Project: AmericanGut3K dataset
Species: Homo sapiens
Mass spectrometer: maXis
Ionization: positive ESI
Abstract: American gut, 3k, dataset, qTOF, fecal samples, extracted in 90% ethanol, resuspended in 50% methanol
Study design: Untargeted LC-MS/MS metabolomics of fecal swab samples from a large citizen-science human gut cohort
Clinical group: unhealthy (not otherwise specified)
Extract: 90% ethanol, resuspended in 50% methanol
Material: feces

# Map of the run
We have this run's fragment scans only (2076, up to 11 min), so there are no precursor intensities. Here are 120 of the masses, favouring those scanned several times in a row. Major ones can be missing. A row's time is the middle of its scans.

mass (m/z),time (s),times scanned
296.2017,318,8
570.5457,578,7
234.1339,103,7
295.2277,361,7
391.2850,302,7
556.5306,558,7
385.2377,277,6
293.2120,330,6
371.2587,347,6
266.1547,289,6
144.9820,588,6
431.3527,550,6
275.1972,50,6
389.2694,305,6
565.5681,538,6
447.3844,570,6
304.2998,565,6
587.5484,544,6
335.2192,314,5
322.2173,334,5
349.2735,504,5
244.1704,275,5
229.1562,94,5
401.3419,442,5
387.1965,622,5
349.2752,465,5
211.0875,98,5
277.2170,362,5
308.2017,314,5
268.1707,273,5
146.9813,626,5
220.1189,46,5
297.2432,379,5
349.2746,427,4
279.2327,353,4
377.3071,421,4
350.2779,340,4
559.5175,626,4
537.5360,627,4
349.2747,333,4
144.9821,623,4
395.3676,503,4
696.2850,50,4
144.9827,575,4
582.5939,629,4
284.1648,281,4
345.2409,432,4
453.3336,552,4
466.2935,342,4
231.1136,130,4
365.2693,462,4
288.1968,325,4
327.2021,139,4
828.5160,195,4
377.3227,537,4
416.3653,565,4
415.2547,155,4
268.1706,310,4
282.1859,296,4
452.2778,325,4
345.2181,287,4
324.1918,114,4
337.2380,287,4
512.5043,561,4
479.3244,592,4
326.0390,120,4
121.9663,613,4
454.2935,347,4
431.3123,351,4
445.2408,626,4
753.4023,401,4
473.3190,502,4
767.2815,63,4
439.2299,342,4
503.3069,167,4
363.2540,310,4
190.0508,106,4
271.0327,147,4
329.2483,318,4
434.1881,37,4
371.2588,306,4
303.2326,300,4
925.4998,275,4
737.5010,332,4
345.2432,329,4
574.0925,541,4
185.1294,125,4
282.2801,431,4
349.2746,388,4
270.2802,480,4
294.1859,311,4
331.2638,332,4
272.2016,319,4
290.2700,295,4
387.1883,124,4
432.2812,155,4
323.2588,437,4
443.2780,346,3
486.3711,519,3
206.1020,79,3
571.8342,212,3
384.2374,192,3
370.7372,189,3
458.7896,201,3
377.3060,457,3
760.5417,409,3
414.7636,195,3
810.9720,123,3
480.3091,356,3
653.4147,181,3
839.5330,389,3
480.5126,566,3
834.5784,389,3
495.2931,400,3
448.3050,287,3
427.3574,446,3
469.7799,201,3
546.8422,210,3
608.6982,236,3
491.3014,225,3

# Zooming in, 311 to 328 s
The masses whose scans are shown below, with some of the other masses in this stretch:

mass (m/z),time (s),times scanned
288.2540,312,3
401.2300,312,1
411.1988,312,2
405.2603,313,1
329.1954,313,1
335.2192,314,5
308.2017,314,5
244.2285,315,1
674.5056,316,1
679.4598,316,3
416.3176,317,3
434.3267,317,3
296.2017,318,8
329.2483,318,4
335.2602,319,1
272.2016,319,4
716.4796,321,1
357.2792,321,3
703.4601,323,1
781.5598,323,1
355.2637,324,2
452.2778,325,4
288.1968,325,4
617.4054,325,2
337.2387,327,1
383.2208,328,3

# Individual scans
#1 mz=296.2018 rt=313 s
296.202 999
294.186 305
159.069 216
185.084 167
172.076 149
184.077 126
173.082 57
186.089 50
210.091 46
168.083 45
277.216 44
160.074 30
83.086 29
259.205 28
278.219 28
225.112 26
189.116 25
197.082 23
The ion is C20H26NO+. Confidence 0.93.
Annotated peaks: 296.202 C20H26NO+ (precursor); 210.091 C14H12NO+ (C6H14 lost); 185.084 C12H11NO+•; 184.077 C12H10NO+ (C8H16 lost); 172.076 C11H10NO+ (C9H16 lost); 168.083 C12H10N+ (C8H16O lost); 159.069 C10H9NO+•; 83.086 C6H11+

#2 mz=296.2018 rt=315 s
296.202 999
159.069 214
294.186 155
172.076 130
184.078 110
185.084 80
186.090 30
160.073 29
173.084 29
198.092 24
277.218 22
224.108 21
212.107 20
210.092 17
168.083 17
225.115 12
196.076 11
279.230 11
The ion is C20H26NO+. Confidence 0.93. Class: Quinolines and derivatives.
Annotated peaks: 296.202 C20H26NO+ (precursor); 224.108 C15H14NO+ (C5H12 lost); 210.092 C14H12NO+ (C6H14 lost); 198.092 C13H12NO+ (C7H14 lost); 196.076 C13H10NO+ (C7H16 lost); 185.084 C12H11NO+•; 184.078 C12H10NO+ (C8H16 lost); 173.084 C11H11NO+•; 172.076 C11H10NO+ (C9H16 lost); 168.083 C12H10N+ (C8H16O lost); 159.069 C10H9NO+•

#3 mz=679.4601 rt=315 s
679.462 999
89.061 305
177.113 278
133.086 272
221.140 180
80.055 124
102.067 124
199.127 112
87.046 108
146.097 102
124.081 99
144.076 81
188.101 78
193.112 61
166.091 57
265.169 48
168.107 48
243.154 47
Best ion formula, uncertain: C33H68NaO12+. Another ion of the same compound would help confirm this.

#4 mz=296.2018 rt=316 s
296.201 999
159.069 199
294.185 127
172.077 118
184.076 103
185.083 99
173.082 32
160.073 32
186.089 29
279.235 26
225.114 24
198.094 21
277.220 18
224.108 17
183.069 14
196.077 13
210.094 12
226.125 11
Tentative formulas, best first: C20H26NO+ 0.77. Top candidate: [M+H]+ of C20H25NO. If C20H26NO+: fragments: 226.125 C15H16NO+, 224.108 C15H14NO+, 210.094 C14H12NO+, 198.094 C13H12NO+, 196.077 C13H10NO+, 184.076 C12H10NO+, 172.077 C11H10NO+. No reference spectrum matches.

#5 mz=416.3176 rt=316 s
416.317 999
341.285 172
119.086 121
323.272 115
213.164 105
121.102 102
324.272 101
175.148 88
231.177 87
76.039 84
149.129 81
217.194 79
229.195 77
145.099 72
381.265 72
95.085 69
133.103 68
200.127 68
The ion is C26H42NO3+. This scan alone may not settle the call.

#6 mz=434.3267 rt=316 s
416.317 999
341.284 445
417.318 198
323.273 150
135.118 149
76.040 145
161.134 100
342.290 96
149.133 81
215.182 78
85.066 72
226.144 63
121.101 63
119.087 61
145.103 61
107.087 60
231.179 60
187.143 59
[M+H]+ of C26H43NO4; probably Glycolithocholic acid, CC(CCC(=O)NCC(=O)O)C1CCC2C3CCC4CC(O)CCC4(C)C3CCC12C or a near isomer. This scan alone may not settle the call. Confidence 0.83.
Possible structures for C26H43NO4 [M+H]+ (probability): Glycolithocholic acid, CC(CCC(=O)NCC(=O)O)C1CCC2C3CCC4CC(O)CCC4(C)C3CCC12C 32%; none of these 68%
Annotated peaks: 416.317 C26H42NO3+ (H2O lost); 341.284 C24H37O+ (C2H7NO3 lost); 226.144 C12H20NO3+; 149.133 C11H17+; 145.103 C11H13+; 135.118 C10H15+; 107.087 C8H11+; 76.040 C2H6NO2+

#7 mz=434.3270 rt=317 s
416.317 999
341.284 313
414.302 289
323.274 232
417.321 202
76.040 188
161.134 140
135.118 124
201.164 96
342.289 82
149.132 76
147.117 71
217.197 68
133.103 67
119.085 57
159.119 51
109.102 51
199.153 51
[M+H]+ of C26H43NO4; best candidate, uncertain: Glycolithocholic acid, CC(CCC(=O)NCC(=O)O)C1CCC2C3CCC4CC(O)CCC4(C)C3CCC12C. Confidence 0.52.
Possible structures for C26H43NO4 [M+H]+ (probability): Glycolithocholic acid, CC(CCC(=O)NCC(=O)O)C1CCC2C3CCC4CC(O)CCC4(C)C3CCC12C 52%; CC(CC(O)C(=O)NCC(=O)O)C1CCC2C3CCC4CCCCC4(C)C3CCC12C 3%; none of these 45%
Annotated peaks: 416.317 C26H42NO3+ (H2O lost); 341.284 C24H37O+ (C2H7NO3 lost); 323.274 C24H35+; 217.197 C16H25+; 201.164 C15H21+; 161.134 C12H17+; 149.132 C11H17+; 147.117 C11H15+; 135.118 C10H15+; 109.102 C8H13+; 76.040 C2H6NO2+

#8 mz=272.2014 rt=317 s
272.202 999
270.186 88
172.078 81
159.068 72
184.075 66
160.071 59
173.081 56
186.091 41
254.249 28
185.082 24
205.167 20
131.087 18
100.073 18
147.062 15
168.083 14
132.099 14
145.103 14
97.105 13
Fragments with one fitting formula: 131.087 C10H11+. No confident formula. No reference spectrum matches.

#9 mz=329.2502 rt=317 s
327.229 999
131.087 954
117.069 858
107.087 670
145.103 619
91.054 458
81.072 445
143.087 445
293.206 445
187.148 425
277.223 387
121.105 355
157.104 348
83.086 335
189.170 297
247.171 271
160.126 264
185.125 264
Fragments with one fitting formula: 143.087 C11H11+, 107.087 C8H11+, 91.054 C7H7+, 83.086 C6H11+. No confident formula. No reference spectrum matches.

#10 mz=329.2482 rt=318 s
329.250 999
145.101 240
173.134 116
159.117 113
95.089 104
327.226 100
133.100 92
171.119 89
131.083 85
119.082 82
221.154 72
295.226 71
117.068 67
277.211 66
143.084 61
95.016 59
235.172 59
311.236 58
The ion is C22H33O2+.

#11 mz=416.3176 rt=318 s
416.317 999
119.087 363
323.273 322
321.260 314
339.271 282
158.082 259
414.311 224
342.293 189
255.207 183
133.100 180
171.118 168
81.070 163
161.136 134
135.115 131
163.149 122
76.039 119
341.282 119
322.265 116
The ion is C26H42NO3+. This scan alone may not settle the call.

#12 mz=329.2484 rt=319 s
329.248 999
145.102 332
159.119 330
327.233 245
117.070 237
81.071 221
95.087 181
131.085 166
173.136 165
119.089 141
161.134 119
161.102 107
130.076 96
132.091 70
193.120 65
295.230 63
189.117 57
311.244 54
The ion is C22H33O2+. Confidence 0.98.
Annotated peaks: 329.248 C22H33O2+ (precursor); 161.134 C12H17+ (C10H16O2 lost); 159.119 C12H15+ (C10H18O2 lost); 145.102 C11H13+ (C11H20O2 lost); 131.085 C10H11+ (C12H22O2 lost); 117.070 C9H9+; 95.087 C7H11+; 81.071 C6H9+

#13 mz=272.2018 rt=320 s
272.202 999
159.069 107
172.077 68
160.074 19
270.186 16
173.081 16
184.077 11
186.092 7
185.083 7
[M+H]+ of C18H25NO; best candidate, uncertain: 2-Nonylquinolin-4(1h)-One, CCCCCCCCCc1cc(=O)c2ccccc2[nH]1. Confidence 0.65.
Possible structures for C18H25NO [M+H]+ (probability): 2-Nonylquinolin-4(1h)-One, CCCCCCCCCc1cc(=O)c2ccccc2[nH]1 65%; 3-methyl-2-octyl-1H-quinolin-4-one, CCCCCCCCc1[nH]c2ccccc2c(=O)c1C 4%; none of these 31%
Annotated peaks: 272.202 C18H26NO+ (precursor); 186.092 C12H12NO+ (C6H14 lost); 172.077 C11H10NO+ (C7H16 lost); 159.069 C10H9NO+•

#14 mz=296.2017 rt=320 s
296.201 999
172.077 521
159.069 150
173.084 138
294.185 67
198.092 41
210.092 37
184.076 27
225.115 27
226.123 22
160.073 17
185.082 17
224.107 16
The ion is C20H26NO+. Confidence 0.99.
Annotated peaks: 296.201 C20H26NO+ (precursor); 226.123 C15H16NO+ (C5H10 lost); 210.092 C14H12NO+ (C6H14 lost); 198.092 C13H12NO+ (C7H14 lost); 184.076 C12H10NO+ (C8H16 lost); 173.084 C11H11NO+•; 172.077 C11H10NO+ (C9H16 lost); 159.069 C10H9NO+•

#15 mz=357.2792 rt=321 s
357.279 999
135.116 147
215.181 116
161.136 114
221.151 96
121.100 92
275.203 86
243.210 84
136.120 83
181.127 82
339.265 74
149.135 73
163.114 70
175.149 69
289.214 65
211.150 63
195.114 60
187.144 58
The ion is C24H37O2+.

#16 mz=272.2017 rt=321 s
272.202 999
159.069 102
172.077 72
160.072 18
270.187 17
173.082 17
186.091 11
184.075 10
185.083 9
[M+H]+ of C18H25NO; best candidate, uncertain: 2-Nonylquinolin-4(1h)-One, CCCCCCCCCc1cc(=O)c2ccccc2[nH]1. Confidence 0.65. Class: Quinolines and derivatives.
Possible structures for C18H25NO [M+H]+ (probability): 2-Nonylquinolin-4(1h)-One, CCCCCCCCCc1cc(=O)c2ccccc2[nH]1 65%; 3-methyl-2-octyl-1H-quinolin-4-one, CCCCCCCCc1[nH]c2ccccc2c(=O)c1C 4%; none of these 31%
Annotated peaks: 272.202 C18H26NO+ (precursor); 186.091 C12H12NO+ (C6H14 lost); 172.077 C11H10NO+ (C7H16 lost); 159.069 C10H9NO+•

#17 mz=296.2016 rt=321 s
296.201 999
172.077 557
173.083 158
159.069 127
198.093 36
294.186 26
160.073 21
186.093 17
The ion is C20H26NO+. Confidence 0.99.
Annotated peaks: 296.201 C20H26NO+ (precursor); 198.093 C13H12NO+ (C7H14 lost); 172.077 C11H10NO+ (C9H16 lost); 159.069 C10H9NO+•

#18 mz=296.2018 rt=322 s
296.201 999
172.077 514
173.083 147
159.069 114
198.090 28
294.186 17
The ion is C20H26NO+. Confidence 0.99. Class: Quinolines and derivatives.
Annotated peaks: 296.201 C20H26NO+ (precursor); 172.077 C11H10NO+ (C9H16 lost); 159.069 C10H9NO+•

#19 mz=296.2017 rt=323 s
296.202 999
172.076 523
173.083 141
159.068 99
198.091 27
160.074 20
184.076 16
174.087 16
The ion is C20H26NO+. Confidence 0.99. Class: Quinolines and derivatives.
Annotated peaks: 296.202 C20H26NO+ (precursor); 172.076 C11H10NO+ (C9H16 lost); 159.068 C10H9NO+•

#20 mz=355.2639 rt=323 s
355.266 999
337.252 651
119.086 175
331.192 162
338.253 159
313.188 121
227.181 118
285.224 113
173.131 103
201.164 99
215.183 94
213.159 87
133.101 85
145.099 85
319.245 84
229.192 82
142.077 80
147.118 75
The ion is C24H35O2+. Confidence 0.93. Class: Steroids and steroid derivatives.
Annotated peaks: 355.266 C24H35O2+ (precursor); 337.252 C24H33O+ (H2O lost); 319.245 C24H31+ (2 H2O lost); 285.224 C20H29O+ (C4H6O lost); 227.181 C17H23+ (C7H12O2 lost); 201.164 C15H21+ (C9H14O2 lost); 147.118 C11H15+; 119.086 C9H11+

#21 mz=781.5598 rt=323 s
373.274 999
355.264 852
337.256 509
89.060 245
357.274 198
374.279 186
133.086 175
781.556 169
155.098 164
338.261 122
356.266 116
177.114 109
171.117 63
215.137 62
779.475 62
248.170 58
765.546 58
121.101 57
The ion is C48H77O8+. Confidence 0.98. Class: Steroids and steroid derivatives.
Annotated peaks: 781.556 C48H77O8+ (precursor); 373.274 C24H37O3+; 355.264 C24H35O2+; 337.256 C24H33O+; 171.117 C13H15+; 121.101 C9H13+

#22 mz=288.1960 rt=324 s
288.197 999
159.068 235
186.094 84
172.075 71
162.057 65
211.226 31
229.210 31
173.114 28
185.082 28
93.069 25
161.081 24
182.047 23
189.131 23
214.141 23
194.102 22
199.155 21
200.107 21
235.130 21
The ion is C18H26NO2+. This scan alone may not settle the call.

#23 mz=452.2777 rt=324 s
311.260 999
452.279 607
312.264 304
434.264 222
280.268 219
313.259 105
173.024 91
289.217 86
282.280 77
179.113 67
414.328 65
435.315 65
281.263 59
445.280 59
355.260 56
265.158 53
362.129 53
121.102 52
Fragments are those of a lysophosphatidylethanolamine. Mass fits LPE 16:1, C21H42NO7P, as [M+H]+.
Annotated peaks: 452.279 C21H43NO7P+ (precursor); 355.260 C17H40O5P+ (C4H3NO2 lost); 311.260 C19H35O3+ (C2H8NO4P lost); 289.217 C19H29O2+; 282.280 C18H36NO+ (C3H7O6P lost); 265.158 C12H26O4P+ (C9H17NO3 lost); 121.102 C9H13+

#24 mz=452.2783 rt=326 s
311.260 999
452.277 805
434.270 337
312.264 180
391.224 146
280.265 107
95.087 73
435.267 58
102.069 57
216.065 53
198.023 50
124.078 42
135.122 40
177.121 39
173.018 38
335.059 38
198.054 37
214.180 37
[M+H]+ of LPE 16:1, C21H42NO7P (rule-based lipid annotation).
Annotated peaks: 452.277 C21H43NO7P+ (precursor); 434.270 C21H41NO6P+ (H2O lost); 391.224 C19H36O6P+ (C2H7NO lost); 311.260 C19H35O3+ (C2H8NO4P lost); 280.265 C18H34NO+ (C3H9O6P lost); 216.065 C5H15NO6P+

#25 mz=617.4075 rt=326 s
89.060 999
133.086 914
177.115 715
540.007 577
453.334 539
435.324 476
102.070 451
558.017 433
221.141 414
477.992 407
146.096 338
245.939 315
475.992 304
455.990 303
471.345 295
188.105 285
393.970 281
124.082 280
Ion C36H57O8+, likely [M+H]+ of C36H56O8; structure open. Much of the strong signal is not assigned to this ion.

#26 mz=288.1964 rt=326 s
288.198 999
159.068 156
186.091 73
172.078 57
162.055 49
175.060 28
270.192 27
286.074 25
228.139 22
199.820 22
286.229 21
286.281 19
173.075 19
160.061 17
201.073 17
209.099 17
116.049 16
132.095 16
The ion is C18H26NO2+. Confidence 0.98.
Annotated peaks: 288.198 C18H26NO2+ (precursor); 228.139 C15H18NO+ (C3H8O lost); 186.091 C12H12NO+ (C6H14O lost); 162.055 C9H8NO2+ (C9H18 lost); 159.068 C10H9NO+•; 132.095 C10H12+•

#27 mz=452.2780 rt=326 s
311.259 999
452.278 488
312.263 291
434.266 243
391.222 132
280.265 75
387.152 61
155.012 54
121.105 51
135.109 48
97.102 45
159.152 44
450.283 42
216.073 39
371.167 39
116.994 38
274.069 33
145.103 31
Lipid: LPE 16:1 (C21H42NO7P, [M+H]+). The chain is known only by its carbons and double bonds.
Annotated peaks: 452.278 C21H43NO7P+ (precursor); 434.266 C21H41NO6P+ (H2O lost); 311.259 C19H35O3+ (C2H8NO4P lost); 280.265 C18H34NO+ (C3H9O6P lost); 155.012 C3H8O5P+; 97.102 C7H13+

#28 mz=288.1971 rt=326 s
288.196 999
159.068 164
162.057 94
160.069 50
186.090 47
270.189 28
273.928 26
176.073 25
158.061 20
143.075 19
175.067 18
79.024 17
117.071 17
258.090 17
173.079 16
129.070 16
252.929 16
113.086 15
The ion is C18H26NO2+. This scan alone may not settle the call.

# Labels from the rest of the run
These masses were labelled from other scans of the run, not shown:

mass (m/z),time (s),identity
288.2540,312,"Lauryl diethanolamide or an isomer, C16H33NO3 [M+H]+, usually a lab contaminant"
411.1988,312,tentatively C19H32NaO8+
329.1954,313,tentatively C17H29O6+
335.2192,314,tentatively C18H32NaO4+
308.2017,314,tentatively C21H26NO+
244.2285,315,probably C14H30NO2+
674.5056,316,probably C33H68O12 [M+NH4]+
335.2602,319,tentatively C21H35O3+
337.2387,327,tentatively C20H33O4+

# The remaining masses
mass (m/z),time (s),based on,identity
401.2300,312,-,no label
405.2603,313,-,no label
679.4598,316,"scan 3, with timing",probably [M+Na]+ of the molecule that gives 674.5056 (C33H68O12)
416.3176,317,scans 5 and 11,probably C26H42NO3+
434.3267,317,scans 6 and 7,"likely Glycolithocholic acid or an isomer, C26H43NO4 [M+H]+"
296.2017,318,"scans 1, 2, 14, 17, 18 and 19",C20H26NO+
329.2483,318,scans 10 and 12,probably C22H33O2+
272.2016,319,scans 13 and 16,"tentatively 2-Nonylquinolin-4(1h)-One, C18H25NO [M+H]+"
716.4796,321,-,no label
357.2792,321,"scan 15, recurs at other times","probably C24H37O2+ (perhaps background, or a peak's tail)"
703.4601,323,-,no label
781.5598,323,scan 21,C48H77O8+
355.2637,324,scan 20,C24H35O2+
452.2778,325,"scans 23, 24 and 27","LPE 16:1, C21H42NO7P [M+H]+"
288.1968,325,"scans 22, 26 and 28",probably C18H26NO2+
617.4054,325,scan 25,probably C36H56O8 [M+H]+ (the spectrum may be mixed)
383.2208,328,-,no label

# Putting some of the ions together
- At 316 s, 2 masses probably come from one molecule, C33H68O12: 674.5056 [M+NH4]+ and 679.4598 [M+Na]+.